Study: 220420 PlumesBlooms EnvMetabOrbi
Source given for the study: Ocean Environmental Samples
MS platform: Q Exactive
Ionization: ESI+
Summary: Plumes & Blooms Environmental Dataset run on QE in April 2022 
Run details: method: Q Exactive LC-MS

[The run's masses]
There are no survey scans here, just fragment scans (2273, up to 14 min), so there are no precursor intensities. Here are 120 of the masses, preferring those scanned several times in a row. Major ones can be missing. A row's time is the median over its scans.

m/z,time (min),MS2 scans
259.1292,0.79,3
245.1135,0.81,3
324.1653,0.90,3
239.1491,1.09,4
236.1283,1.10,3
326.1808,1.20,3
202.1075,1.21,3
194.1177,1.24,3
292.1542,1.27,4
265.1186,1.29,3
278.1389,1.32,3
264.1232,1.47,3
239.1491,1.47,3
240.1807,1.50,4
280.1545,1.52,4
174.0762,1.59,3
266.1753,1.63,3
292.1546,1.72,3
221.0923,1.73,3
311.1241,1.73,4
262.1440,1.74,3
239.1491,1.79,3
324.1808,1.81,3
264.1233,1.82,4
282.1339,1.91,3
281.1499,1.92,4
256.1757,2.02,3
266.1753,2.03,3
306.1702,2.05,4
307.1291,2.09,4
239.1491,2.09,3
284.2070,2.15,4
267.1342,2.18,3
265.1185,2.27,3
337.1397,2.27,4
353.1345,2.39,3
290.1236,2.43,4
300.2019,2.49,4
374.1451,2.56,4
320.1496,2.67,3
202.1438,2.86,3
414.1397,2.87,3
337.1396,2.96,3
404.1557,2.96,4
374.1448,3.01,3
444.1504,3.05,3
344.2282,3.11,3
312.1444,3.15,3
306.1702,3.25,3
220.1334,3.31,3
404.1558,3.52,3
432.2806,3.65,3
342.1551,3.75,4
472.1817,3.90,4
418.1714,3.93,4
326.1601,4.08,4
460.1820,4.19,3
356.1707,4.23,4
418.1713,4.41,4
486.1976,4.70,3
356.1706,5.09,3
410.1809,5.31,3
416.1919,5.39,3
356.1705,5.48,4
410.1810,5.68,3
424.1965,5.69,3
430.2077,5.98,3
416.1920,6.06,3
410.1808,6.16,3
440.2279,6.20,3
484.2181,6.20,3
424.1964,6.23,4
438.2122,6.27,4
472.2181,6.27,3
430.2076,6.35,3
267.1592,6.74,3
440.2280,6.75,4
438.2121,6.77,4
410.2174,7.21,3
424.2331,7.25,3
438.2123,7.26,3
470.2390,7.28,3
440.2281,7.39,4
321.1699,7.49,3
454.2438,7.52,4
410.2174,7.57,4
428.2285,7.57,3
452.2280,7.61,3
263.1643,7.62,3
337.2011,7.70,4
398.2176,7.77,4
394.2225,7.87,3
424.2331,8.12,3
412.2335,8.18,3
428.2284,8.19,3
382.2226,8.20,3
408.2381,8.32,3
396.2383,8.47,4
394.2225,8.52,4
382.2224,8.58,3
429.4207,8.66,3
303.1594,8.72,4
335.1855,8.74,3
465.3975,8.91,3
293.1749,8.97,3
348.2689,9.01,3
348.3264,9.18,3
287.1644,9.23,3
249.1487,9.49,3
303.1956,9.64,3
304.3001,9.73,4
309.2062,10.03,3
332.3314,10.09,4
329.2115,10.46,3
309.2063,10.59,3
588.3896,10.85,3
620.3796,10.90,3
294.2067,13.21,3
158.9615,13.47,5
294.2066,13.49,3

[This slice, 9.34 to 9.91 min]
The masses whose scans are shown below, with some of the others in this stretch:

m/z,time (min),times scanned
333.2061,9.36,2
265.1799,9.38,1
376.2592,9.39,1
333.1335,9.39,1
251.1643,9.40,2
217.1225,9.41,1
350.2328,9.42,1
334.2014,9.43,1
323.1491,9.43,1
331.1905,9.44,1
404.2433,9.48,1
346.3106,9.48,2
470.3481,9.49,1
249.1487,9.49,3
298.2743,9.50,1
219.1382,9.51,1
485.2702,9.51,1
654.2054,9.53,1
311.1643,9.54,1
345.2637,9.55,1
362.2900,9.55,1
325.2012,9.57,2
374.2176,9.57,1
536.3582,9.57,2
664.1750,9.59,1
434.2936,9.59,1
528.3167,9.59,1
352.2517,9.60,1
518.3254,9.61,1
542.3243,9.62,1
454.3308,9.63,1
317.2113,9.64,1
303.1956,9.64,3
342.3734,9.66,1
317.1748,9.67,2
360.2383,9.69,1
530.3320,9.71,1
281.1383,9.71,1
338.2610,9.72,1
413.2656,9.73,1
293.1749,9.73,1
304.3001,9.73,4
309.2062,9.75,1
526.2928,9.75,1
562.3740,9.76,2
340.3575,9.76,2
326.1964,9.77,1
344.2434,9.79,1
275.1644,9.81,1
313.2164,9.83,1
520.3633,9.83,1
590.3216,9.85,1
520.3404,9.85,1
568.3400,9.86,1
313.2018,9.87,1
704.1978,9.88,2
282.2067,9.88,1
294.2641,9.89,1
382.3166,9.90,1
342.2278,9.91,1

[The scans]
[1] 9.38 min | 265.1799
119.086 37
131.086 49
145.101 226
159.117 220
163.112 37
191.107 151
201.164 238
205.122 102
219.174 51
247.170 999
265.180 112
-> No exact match. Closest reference: parthenolide, C=C1C(=O)OC2C1CCC(C)=CCCC1(C)OC21 ([M+H]+ 249.1485), shifted by +16.0313 (+CH4). That gives C16H24O3 ([M+H]+). The link is tentative.
Fragment ions: 119.086 = C9H11+ | 131.086 = C10H11+ | 145.101 = C11H13+ | 159.117 = C12H15+ | 163.112 = C11H15O+ | 191.107 = C12H15O2+ loss of C4H10O | 201.164 = C15H21+ loss of CH2O2 + H2O | 205.122 = C13H17O2+ loss of C3H8O | 219.174 = C15H23O+ loss of CH2O2 | 247.170 = C16H23O2+ loss of H2O | 265.180 = precursor

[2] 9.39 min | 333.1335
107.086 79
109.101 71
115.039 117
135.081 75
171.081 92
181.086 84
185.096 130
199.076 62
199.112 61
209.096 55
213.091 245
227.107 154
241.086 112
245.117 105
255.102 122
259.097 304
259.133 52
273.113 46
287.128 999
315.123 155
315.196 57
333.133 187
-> Ion C18H21O6+, likely [M+H]+ of C18H20O6; structure open.
Fragment ions: 107.086 = C8H11+ | 109.101 = C8H13+ | 115.039 = C5H7O3+ | 135.081 = C9H11O+ | 171.081 = C12H11O+ | 181.086 = C10H13O3+ | 185.096 = C13H13O+ | 199.076 = C13H11O2+ | 199.112 = C14H15O+ | 209.096 = C15H13O+ | 213.091 = C14H13O2+ | 227.107 = C15H15O2+ | 241.086 = C15H13O3+ loss of C3H8O3 | 245.117 = C15H17O3+ loss of C3H4O3 | 255.102 = C16H15O3+ loss of C2H6O3 | 259.097 = C15H15O4+ loss of C3H6O2 | 259.133 = C16H19O3+ loss of C2H2O3 | 273.113 = C16H17O4+ loss of C2H4O2 | 287.128 = C17H19O4+ loss of CH2O2 | 315.123 = C18H19O5+ loss of H2O | 333.133 = precursor

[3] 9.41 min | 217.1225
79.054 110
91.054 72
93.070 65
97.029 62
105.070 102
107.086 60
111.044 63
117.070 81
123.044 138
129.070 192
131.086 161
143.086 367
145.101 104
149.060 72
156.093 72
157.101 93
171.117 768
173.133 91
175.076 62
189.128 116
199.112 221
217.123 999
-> Ion formula C14H17O2+; adduct and structure open.
Fragment ions: 79.054 = C6H7+ | 91.054 = C7H7+ | 93.070 = C7H9+ | 97.029 = C5H5O2+ | 105.070 = C8H9+ | 107.086 = C8H11+ | 111.044 = C6H7O2+ | 117.070 = C9H9+ | 123.044 = C7H7O2+ loss of C7H10 | 129.070 = C10H9+ loss of C4H8O2 | 131.086 = C10H11+ loss of C4H6O2 | 143.086 = C11H11+ loss of C3H6O2 | 145.101 = C11H13+ loss of C3H4O2 | 149.060 = C9H9O2+ loss of C5H8 | 157.101 = C12H13+ loss of C2H4O2 | 171.117 = C13H15+ loss of CH2O2 | 173.133 = C13H17+ loss of CO2 | 175.076 = C11H11O2+ loss of C3H6 | 189.128 = C13H17O+ loss of CO | 199.112 = C14H15O+ loss of H2O | 217.123 = precursor

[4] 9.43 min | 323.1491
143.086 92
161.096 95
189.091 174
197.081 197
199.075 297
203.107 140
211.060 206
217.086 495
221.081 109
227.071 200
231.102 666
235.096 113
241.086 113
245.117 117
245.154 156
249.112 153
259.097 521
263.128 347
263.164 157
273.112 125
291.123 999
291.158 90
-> Ion C17H23O6+, likely [M+H]+ of C17H22O6; structure open.
Fragment ions: 143.086 = C11H11+ | 161.096 = C11H13O+ | 189.091 = C12H13O2+ | 197.081 = C10H13O4+ | 203.107 = C13H15O2+ | 211.060 = C10H11O5+ | 217.086 = C13H13O3+ | 221.081 = C12H13O4+ | 227.071 = C14H11O3+ | 231.102 = C14H15O3+ loss of C3H8O3 | 235.096 = C13H15O4+ loss of C4H8O2 | 241.086 = C15H13O3+ | 245.117 = C15H17O3+ loss of C2H6O3 | 245.154 = C16H21O2+ loss of CH2O4 | 249.112 = C14H17O4+ loss of C3H6O2 | 259.097 = C15H15O4+ | 263.128 = C15H19O4+ loss of C2H4O2 | 273.112 = C16H17O4+ | 291.123 = C16H19O5+ loss of CH4O

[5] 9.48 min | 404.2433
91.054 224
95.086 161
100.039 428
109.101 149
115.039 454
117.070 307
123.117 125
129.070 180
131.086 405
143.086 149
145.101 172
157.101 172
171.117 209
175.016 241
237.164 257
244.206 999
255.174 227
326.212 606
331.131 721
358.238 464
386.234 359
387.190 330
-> Ion C23H34NO5+, likely [M+H]+ of C23H33NO5; structure open.
Fragment ions: 91.054 = C7H7+ | 95.086 = C7H11+ | 100.039 = C4H6NO2+ | 109.101 = C8H13+ | 115.039 = C5H7O3+ | 117.070 = C9H9+ | 123.117 = C9H15+ | 129.070 = C10H9+ | 131.086 = C10H11+ | 143.086 = C11H11+ | 145.101 = C11H13+ | 157.101 = C12H13+ | 171.117 = C13H15+ | 237.164 = C18H21+ | 244.206 = C17H26N+ | 255.174 = C18H23O+ | 326.212 = C21H28NO2+ loss of C2H6O3 | 358.238 = C22H32NO3+ loss of CH2O2 | 386.234 = C23H32NO4+ loss of H2O

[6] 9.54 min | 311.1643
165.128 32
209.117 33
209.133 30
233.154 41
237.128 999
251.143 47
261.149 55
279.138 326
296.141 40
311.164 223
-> Ion formula C20H23O3+; adduct and structure open.
Fragment ions: 237.128 = C17H17O+ loss of C3H6O2 | 251.143 = C18H19O+ loss of C2H4O2 | 261.149 = C16H21O3+ loss of C4H2 | 279.138 = C19H19O2+ loss of CH4O | 311.164 = precursor

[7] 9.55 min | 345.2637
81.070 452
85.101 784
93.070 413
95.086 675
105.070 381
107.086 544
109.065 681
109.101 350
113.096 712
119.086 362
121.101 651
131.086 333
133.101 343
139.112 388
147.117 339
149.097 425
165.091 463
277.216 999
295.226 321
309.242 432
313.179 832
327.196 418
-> A weak lead: FA 18:1;O3 methyl ester, C19H36O5, [M+H]+.
Fragment ions: 81.070 = C6H9+ | 85.101 = C6H13+ | 93.070 = C7H9+ | 95.086 = C7H11+ | 105.070 = C8H9+ | 107.086 = C8H11+ | 109.065 = C7H9O+ | 109.101 = C8H13+ | 113.096 = C7H13O+ | 119.086 = C9H11+ | 121.101 = C9H13+ | 131.086 = C10H11+ | 133.101 = C10H13+ | 139.112 = C9H15O+ | 147.117 = C11H15+ | 149.097 = C10H13O+ | 165.091 = C10H13O2+ | 277.216 = C18H29O2+ | 309.242 = C19H33O3+ loss of 2 H2O

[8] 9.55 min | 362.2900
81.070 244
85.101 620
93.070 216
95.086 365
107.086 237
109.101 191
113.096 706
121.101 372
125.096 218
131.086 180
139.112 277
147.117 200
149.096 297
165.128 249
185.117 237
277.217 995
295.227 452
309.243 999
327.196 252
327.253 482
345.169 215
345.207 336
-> Appears at about the same time as scan 7, and together they fit one molecule, C19H36O5, as [M+H]+ there and [M+NH4]+ here. A weak lead: FA 18:1;O3 methyl ester, C19H36O5, [M+NH4]+.
Fragment ions: 81.070 = C6H9+ | 85.101 = C6H13+ | 93.070 = C7H9+ | 95.086 = C7H11+ | 107.086 = C8H11+ | 109.101 = C8H13+ | 113.096 = C7H13O+ | 121.101 = C9H13+ | 125.096 = C8H13O+ | 131.086 = C10H11+ | 139.112 = C9H15O+ | 147.117 = C11H15+ | 149.096 = C10H13O+ | 165.128 = C11H17O+ | 185.117 = C10H17O3+ | 277.217 = C18H29O2+ | 295.227 = C18H31O3+ | 309.243 = C19H33O3+ loss of 2 H2O + NH3 | 327.253 = C19H35O4+ loss of H2O + NH3

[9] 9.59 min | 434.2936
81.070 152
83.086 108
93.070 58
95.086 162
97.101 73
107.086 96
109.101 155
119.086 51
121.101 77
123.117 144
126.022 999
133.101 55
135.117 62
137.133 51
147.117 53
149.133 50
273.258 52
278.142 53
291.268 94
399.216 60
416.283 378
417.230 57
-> A weak lead: FA 20:1;O amide of taurine, C22H43NO5S, [M+H]+.
Fragment ions: 81.070 = C6H9+ | 83.086 = C6H11+ | 93.070 = C7H9+ | 95.086 = C7H11+ | 97.101 = C7H13+ | 107.086 = C8H11+ | 109.101 = C8H13+ | 119.086 = C9H11+ | 121.101 = C9H13+ | 123.117 = C9H15+ | 126.022 = C2H8NO3S+ | 133.101 = C10H13+ | 135.117 = C10H15+ | 137.133 = C10H17+ | 147.117 = C11H15+ | 149.133 = C11H17+ | 273.258 = C20H33+ | 278.142 = C12H24NO4S+ | 291.268 = C20H35O+ | 416.283 = C22H42NO4S+ loss of H2O

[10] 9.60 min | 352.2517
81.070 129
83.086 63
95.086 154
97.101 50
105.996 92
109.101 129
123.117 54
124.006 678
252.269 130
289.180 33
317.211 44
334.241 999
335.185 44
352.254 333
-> Ion C17H38NO4S+, likely [M+H]+ of C17H37NO4S; structure open. Likely class: Organic sulfonic acids and derivatives.
Fragment ions: 81.070 = C6H9+ | 83.086 = C6H11+ | 95.086 = C7H11+ | 97.101 = C7H13+ | 105.996 = C2H4NO2S+ | 109.101 = C8H13+ | 123.117 = C9H15+ | 124.006 = C2H6NO3S+ | 252.269 = C17H34N+ | 334.241 = C17H36NO3S+ loss of H2O | 352.254 = precursor

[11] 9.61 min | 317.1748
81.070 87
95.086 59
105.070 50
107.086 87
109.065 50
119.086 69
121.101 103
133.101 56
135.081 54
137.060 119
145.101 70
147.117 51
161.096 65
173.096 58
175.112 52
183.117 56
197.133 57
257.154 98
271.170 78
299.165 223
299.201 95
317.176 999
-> Ion formula C19H25O4+; adduct and structure open.
Fragment ions: 81.070 = C6H9+ | 95.086 = C7H11+ | 105.070 = C8H9+ | 107.086 = C8H11+ | 109.065 = C7H9O+ | 119.086 = C9H11+ | 121.101 = C9H13+ | 133.101 = C10H13+ | 135.081 = C9H11O+ | 137.060 = C8H9O2+ | 145.101 = C11H13+ | 147.117 = C11H15+ | 161.096 = C11H13O+ | 173.096 = C12H13O+ | 175.112 = C12H15O+ | 183.117 = C14H15+ | 197.133 = C15H17+ | 257.154 = C17H21O2+ loss of C2H4O2 | 271.170 = C18H23O2+ loss of CH2O2 | 299.165 = C19H23O3+ loss of H2O | 317.176 = precursor

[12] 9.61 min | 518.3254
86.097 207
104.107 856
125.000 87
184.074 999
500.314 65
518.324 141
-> Lipid: LPC 18:3 (C26H48NO7P, [M+H]+).
Fragment ions: 86.097 = C5H12N+ | 104.107 = C5H14NO+ | 125.000 = C2H6O4P+ | 184.074 = C5H15NO4P+ | 500.314 = C26H47NO6P+ loss of H2O | 518.324 = precursor

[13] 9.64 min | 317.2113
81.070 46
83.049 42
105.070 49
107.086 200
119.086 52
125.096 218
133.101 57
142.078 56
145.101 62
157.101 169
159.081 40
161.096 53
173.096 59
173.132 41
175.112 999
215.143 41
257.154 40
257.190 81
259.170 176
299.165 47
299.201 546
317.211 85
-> Ion formula C20H29O3+; adduct and structure open.
Fragment ions: 81.070 = C6H9+ | 83.049 = C5H7O+ | 105.070 = C8H9+ | 107.086 = C8H11+ | 119.086 = C9H11+ | 125.096 = C8H13O+ | 133.101 = C10H13+ | 145.101 = C11H13+ | 157.101 = C12H13+ | 161.096 = C11H13O+ | 173.096 = C12H13O+ | 173.132 = C13H17+ | 175.112 = C12H15O+ | 215.143 = C15H19O+ | 257.154 = C17H21O2+ loss of C3H8O | 257.190 = C18H25O+ loss of C2H4O2 | 259.170 = C17H23O2+ loss of C3H6O | 299.201 = C20H27O2+ loss of H2O | 317.211 = precursor

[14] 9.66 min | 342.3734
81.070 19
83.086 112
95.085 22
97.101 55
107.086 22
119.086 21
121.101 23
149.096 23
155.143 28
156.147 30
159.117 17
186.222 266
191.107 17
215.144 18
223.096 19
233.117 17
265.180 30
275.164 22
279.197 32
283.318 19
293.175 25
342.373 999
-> Ion formula probably C22H48NO+.
Fragment ions: 81.070 = C6H9+ | 83.086 = C6H11+ | 95.085 = C7H11+ | 97.101 = C7H13+ | 155.143 = C10H19O+ | 186.222 = C12H28N+ | 342.373 = precursor

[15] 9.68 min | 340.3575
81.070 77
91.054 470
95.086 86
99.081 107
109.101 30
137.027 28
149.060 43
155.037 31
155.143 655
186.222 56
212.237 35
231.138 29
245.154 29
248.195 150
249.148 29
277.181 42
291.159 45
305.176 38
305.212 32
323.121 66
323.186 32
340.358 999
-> Ion formula C22H46NO+; adduct and structure open. A better scan would help confirm this.
Fragment ions: 81.070 = C6H9+ | 95.086 = C7H11+ | 99.081 = C6H11O+ | 109.101 = C8H13+ | 155.143 = C10H19O+ | 186.222 = C12H28N+ | 212.237 = C14H30N+ | 340.358 = precursor

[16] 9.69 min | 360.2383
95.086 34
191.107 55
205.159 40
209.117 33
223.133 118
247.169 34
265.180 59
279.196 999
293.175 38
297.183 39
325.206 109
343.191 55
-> Ion C18H34NO6+, likely [M+NH4]+ of C18H30O6; structure open.
Fragment ions: 191.107 = C12H15O2+ | 265.180 = C16H25O3+ | 279.196 = C17H27O3+

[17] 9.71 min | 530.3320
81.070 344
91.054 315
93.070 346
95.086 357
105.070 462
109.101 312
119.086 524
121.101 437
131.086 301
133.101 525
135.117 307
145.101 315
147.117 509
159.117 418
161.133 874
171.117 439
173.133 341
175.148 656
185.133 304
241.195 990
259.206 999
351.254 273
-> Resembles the [M+NH4]+ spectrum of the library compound (C=C1C(OC2OC(CO)C(O)C(O)C2O)CC2C(C)(C)C(O)CCC2(C)C1CCC(C)=CCO, m/z 502.3374); the precursor differs by +CO. Formula C27H44O9, [M+NH4]+. Treat the relationship as a lead only.
Fragment ions: 81.070 = C6H9+ | 91.054 = C7H7+ | 93.070 = C7H9+ | 95.086 = C7H11+ | 105.070 = C8H9+ | 109.101 = C8H13+ | 119.086 = C9H11+ | 121.101 = C9H13+ | 131.086 = C10H11+ | 133.101 = C10H13+ | 135.117 = C10H15+ | 145.101 = C11H13+ | 147.117 = C11H15+ | 159.117 = C12H15+ | 161.133 = C12H17+ | 171.117 = C13H15+ | 173.133 = C13H17+ | 175.148 = C13H19+ | 185.133 = C14H17+ | 241.195 = C18H25+

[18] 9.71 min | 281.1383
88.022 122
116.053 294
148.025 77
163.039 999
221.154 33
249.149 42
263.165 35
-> Ion C15H21O5+, likely [M+H]+ of C15H20O5; structure open.
Fragment ions: 163.039 = C9H7O3+

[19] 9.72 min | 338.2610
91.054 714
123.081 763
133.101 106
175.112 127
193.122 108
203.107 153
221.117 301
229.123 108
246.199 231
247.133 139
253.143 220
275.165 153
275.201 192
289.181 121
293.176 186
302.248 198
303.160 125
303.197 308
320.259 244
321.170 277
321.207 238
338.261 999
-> Ion formula C21H37ClN+; adduct and structure open. A better scan would help confirm this. Much of the strong signal is not assigned to this ion.

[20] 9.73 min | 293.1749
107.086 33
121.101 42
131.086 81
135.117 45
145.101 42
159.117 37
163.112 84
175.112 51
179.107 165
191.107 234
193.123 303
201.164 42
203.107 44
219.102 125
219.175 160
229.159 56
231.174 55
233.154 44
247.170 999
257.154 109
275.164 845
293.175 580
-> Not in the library, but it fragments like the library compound (CC(C(=O)O)=C1CCC2(C)CCC(=O)C(C)C2C1=O) offset by +28.0313 = +C2H4. Ion C17H25O4+, neutral C17H24O4. The formula is firmer than the structure.
Fragment ions: 107.086 = C8H11+ | 121.101 = C9H13+ | 131.086 = C10H11+ | 135.117 = C10H15+ | 145.101 = C11H13+ | 159.117 = C12H15+ | 163.112 = C11H15O+ | 175.112 = C12H15O+ | 179.107 = C11H15O2+ | 191.107 = C12H15O2+ | 201.164 = C15H21+ loss of C2H4O4 | 219.175 = C15H23O+ loss of C2H2O3 | 229.159 = C16H21O+ loss of CH2O2 + H2O | 233.154 = C15H21O2+ loss of C2H4O2 | 247.170 = C16H23O2+ loss of CH2O2 | 257.154 = C17H21O2+ loss of 2 H2O | 275.164 = C17H23O3+ loss of H2O | 293.175 = precursor

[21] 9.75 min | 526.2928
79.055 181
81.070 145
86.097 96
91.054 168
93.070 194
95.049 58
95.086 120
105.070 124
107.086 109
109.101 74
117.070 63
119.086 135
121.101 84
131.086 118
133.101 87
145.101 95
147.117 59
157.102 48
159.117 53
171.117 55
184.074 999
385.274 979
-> Ion formula C27H45NO7P+; adduct and structure open. Likely class: Glycerophospholipids.
Fragment ions: 79.055 = C6H7+ | 81.070 = C6H9+ | 86.097 = C5H12N+ | 91.054 = C7H7+ | 93.070 = C7H9+ | 95.049 = C6H7O+ | 95.086 = C7H11+ | 105.070 = C8H9+ | 107.086 = C8H11+ | 109.101 = C8H13+ | 117.070 = C9H9+ | 119.086 = C9H11+ | 121.101 = C9H13+ | 131.086 = C10H11+ | 133.101 = C10H13+ | 145.101 = C11H13+ | 147.117 = C11H15+ | 157.102 = C12H13+ | 159.117 = C12H15+ | 171.117 = C13H15+ | 184.074 = C5H15NO4P+ | 385.274 = C25H37O3+

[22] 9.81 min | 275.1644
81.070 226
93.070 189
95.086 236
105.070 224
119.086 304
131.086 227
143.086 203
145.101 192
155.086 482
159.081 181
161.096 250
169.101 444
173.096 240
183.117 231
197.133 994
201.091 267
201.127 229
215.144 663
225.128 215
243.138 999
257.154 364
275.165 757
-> Ion formula C17H23O3+; adduct and structure open.
Fragment ions: 81.070 = C6H9+ | 93.070 = C7H9+ | 95.086 = C7H11+ | 105.070 = C8H9+ | 119.086 = C9H11+ | 131.086 = C10H11+ | 143.086 = C11H11+ | 145.101 = C11H13+ | 155.086 = C12H11+ | 159.081 = C11H11O+ | 161.096 = C11H13O+ | 169.101 = C13H13+ | 173.096 = C12H13O+ | 183.117 = C14H15+ loss of C3H8O3 | 197.133 = C15H17+ loss of C2H6O3 | 201.091 = C13H13O2+ loss of C4H10O | 201.127 = C14H17O+ loss of C3H6O2 | 215.144 = C15H19O+ loss of C2H4O2 | 225.128 = C16H17O+ | 243.138 = C16H19O2+ loss of CH4O | 257.154 = C17H21O2+ loss of H2O | 275.165 = precursor

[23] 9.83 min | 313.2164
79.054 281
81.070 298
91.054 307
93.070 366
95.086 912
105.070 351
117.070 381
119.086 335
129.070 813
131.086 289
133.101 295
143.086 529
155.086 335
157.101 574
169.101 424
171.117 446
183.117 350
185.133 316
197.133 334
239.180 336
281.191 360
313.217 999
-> Ion formula C21H29O2+; adduct and structure open.
Fragment ions: 79.054 = C6H7+ | 81.070 = C6H9+ | 91.054 = C7H7+ | 93.070 = C7H9+ | 95.086 = C7H11+ | 105.070 = C8H9+ | 117.070 = C9H9+ | 119.086 = C9H11+ | 129.070 = C10H9+ | 131.086 = C10H11+ | 133.101 = C10H13+ | 143.086 = C11H11+ | 155.086 = C12H11+ | 157.101 = C12H13+ | 169.101 = C13H13+ | 171.117 = C13H15+ | 183.117 = C14H15+ | 185.133 = C14H17+ | 197.133 = C15H17+ | 239.180 = C18H23+ loss of C3H6O2 | 281.191 = C20H25O+ loss of CH4O | 313.217 = precursor

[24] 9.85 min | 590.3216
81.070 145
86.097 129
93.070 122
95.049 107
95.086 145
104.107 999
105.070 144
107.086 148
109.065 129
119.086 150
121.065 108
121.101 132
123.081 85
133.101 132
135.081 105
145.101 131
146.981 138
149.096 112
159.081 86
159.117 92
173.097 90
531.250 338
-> A weak lead: LPC 22:6, C30H50NO7P, [M+Na]+. Another ion of the same compound would help confirm this.
Fragment ions: 81.070 = C6H9+ | 86.097 = C5H12N+ | 93.070 = C7H9+ | 95.049 = C6H7O+ | 95.086 = C7H11+ | 104.107 = C5H14NO+ | 105.070 = C8H9+ | 107.086 = C8H11+ | 109.065 = C7H9O+ | 119.086 = C9H11+ | 121.065 = C8H9O+ | 121.101 = C9H13+ | 123.081 = C8H11O+ | 133.101 = C10H13+ | 135.081 = C9H11O+ | 145.101 = C11H13+ | 146.981 = C2H5NaO4P+ | 149.096 = C10H13O+ | 159.081 = C11H11O+ | 159.117 = C12H15+ | 173.097 = C12H13O+ | 531.250 = C27H41NaO7P+ loss of C3H9N

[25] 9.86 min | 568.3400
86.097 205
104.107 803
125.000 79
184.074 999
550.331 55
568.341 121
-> Comes out with scan 24, and together they fit one molecule, C30H50NO7P, as [M+Na]+ there and [M+H]+ here. Fragments are those of a lysophosphatidylcholine. Mass fits LPC 22:6, C30H50NO7P, as [M+H]+.
Fragment ions: 86.097 = C5H12N+ | 104.107 = C5H14NO+ | 125.000 = C2H6O4P+ | 184.074 = C5H15NO4P+ | 550.331 = C30H49NO6P+ loss of H2O | 568.341 = precursor

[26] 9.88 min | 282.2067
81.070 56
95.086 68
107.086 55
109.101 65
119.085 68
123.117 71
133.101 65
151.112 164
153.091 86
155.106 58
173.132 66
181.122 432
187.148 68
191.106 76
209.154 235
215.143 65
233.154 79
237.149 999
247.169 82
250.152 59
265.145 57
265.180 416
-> Ion formula C16H28NO3+; adduct and structure open.
Fragment ions: 81.070 = C6H9+ | 95.086 = C7H11+ | 107.086 = C8H11+ | 109.101 = C8H13+ | 119.085 = C9H11+ | 123.117 = C9H15+ | 133.101 = C10H13+ | 151.112 = C10H15O+ | 153.091 = C9H13O2+ | 155.106 = C9H15O2+ | 173.132 = C13H17+ | 181.122 = C11H17O2+ | 187.148 = C14H19+ | 209.154 = C13H21O2+ loss of C3H7NO | 215.143 = C15H19O+ | 233.154 = C15H21O2+ | 237.149 = C14H21O3+ loss of C2H7N | 247.169 = C16H23O2+ loss of H2O + NH3 | 265.180 = C16H25O3+ loss of NH3

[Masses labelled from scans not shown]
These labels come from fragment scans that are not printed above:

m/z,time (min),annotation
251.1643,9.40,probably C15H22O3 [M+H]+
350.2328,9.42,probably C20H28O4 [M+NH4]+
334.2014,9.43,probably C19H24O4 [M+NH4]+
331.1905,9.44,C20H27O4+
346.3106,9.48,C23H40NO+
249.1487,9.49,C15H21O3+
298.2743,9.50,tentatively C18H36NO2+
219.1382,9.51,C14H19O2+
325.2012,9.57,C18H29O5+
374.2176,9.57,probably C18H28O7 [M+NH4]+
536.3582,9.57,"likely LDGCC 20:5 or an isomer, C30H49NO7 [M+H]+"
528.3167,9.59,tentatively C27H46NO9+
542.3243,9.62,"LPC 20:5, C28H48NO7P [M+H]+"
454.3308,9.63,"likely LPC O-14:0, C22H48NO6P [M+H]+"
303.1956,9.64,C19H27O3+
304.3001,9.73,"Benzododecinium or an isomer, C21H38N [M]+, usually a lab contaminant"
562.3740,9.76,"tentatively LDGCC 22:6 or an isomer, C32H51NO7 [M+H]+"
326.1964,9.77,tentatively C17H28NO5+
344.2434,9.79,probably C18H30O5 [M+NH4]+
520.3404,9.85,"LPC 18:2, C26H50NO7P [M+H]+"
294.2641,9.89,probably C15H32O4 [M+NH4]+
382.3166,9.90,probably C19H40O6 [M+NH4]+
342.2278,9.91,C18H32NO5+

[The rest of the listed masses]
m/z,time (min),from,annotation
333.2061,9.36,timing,probably [M+H]+ of the molecule that gives 350.2328 (C20H28O4)
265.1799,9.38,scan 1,probably C16H24O3 [M+H]+
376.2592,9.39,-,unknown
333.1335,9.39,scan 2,probably C18H20O6 [M+H]+
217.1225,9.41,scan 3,C14H17O2+
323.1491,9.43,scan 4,probably C17H22O6 [M+H]+
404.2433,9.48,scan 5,probably C23H33NO5 [M+H]+
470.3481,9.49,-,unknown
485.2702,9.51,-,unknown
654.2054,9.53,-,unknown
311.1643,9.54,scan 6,C20H23O3+
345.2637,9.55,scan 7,"tentatively FA 18:1;O3 methyl ester, C19H36O5 [M+H]+"
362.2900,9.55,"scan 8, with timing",probably [M+NH4]+ of the molecule that gives 345.2637 (tentatively FA 18:1;O3 methyl ester)
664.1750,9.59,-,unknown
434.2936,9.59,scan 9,"tentatively FA 20:1;O amide of taurine, C22H43NO5S [M+H]+"
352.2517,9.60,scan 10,probably C17H37NO4S [M+H]+
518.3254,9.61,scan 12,"LPC 18:3, C26H48NO7P [M+H]+"
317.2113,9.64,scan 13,C20H29O3+
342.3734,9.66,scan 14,tentatively C22H48NO+
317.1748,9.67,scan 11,C19H25O4+
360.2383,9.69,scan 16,probably C18H30O6 [M+NH4]+
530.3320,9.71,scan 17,probably C27H44O9 [M+NH4]+
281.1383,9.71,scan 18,probably C15H20O5 [M+H]+
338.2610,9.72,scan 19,probably C21H37ClN+ (the spectrum may be mixed)
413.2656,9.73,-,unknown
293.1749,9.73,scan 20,C17H25O4+
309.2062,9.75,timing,probably [M+H-H2O]+ of the molecule that gives 344.2434 (C18H30O5)
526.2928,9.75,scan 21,C27H45NO7P+
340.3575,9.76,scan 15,probably C22H46NO+
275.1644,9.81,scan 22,C17H23O3+
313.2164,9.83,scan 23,C21H29O2+
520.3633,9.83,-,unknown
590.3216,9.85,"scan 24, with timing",probably [M+Na]+ of the molecule that gives 568.3400 (LPC 22:6)
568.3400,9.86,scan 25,"LPC 22:6, C30H50NO7P [M+H]+"
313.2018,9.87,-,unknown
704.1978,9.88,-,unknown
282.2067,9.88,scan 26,C16H28NO3+

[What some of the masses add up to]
- At 9.42 min, 2 masses probably come from one molecule, C20H28O4: 350.2328 [M+NH4]+ and 333.2061 [M+H]+.
- At 9.55 min, 2 masses probably come from one molecule, tentatively FA 18:1;O3 methyl ester (C19H36O5): 345.2637 [M+H]+ and 362.2900 [M+NH4]+.
- At 9.79 min, 2 masses probably come from one molecule, C18H30O5: 344.2434 [M+NH4]+ and 309.2062 [M+H-H2O]+.
- At 9.86 min, 2 masses probably come from one molecule, LPC 22:6 (C30H50NO7P): 568.3400 [M+H]+ and 590.3216 [M+Na]+.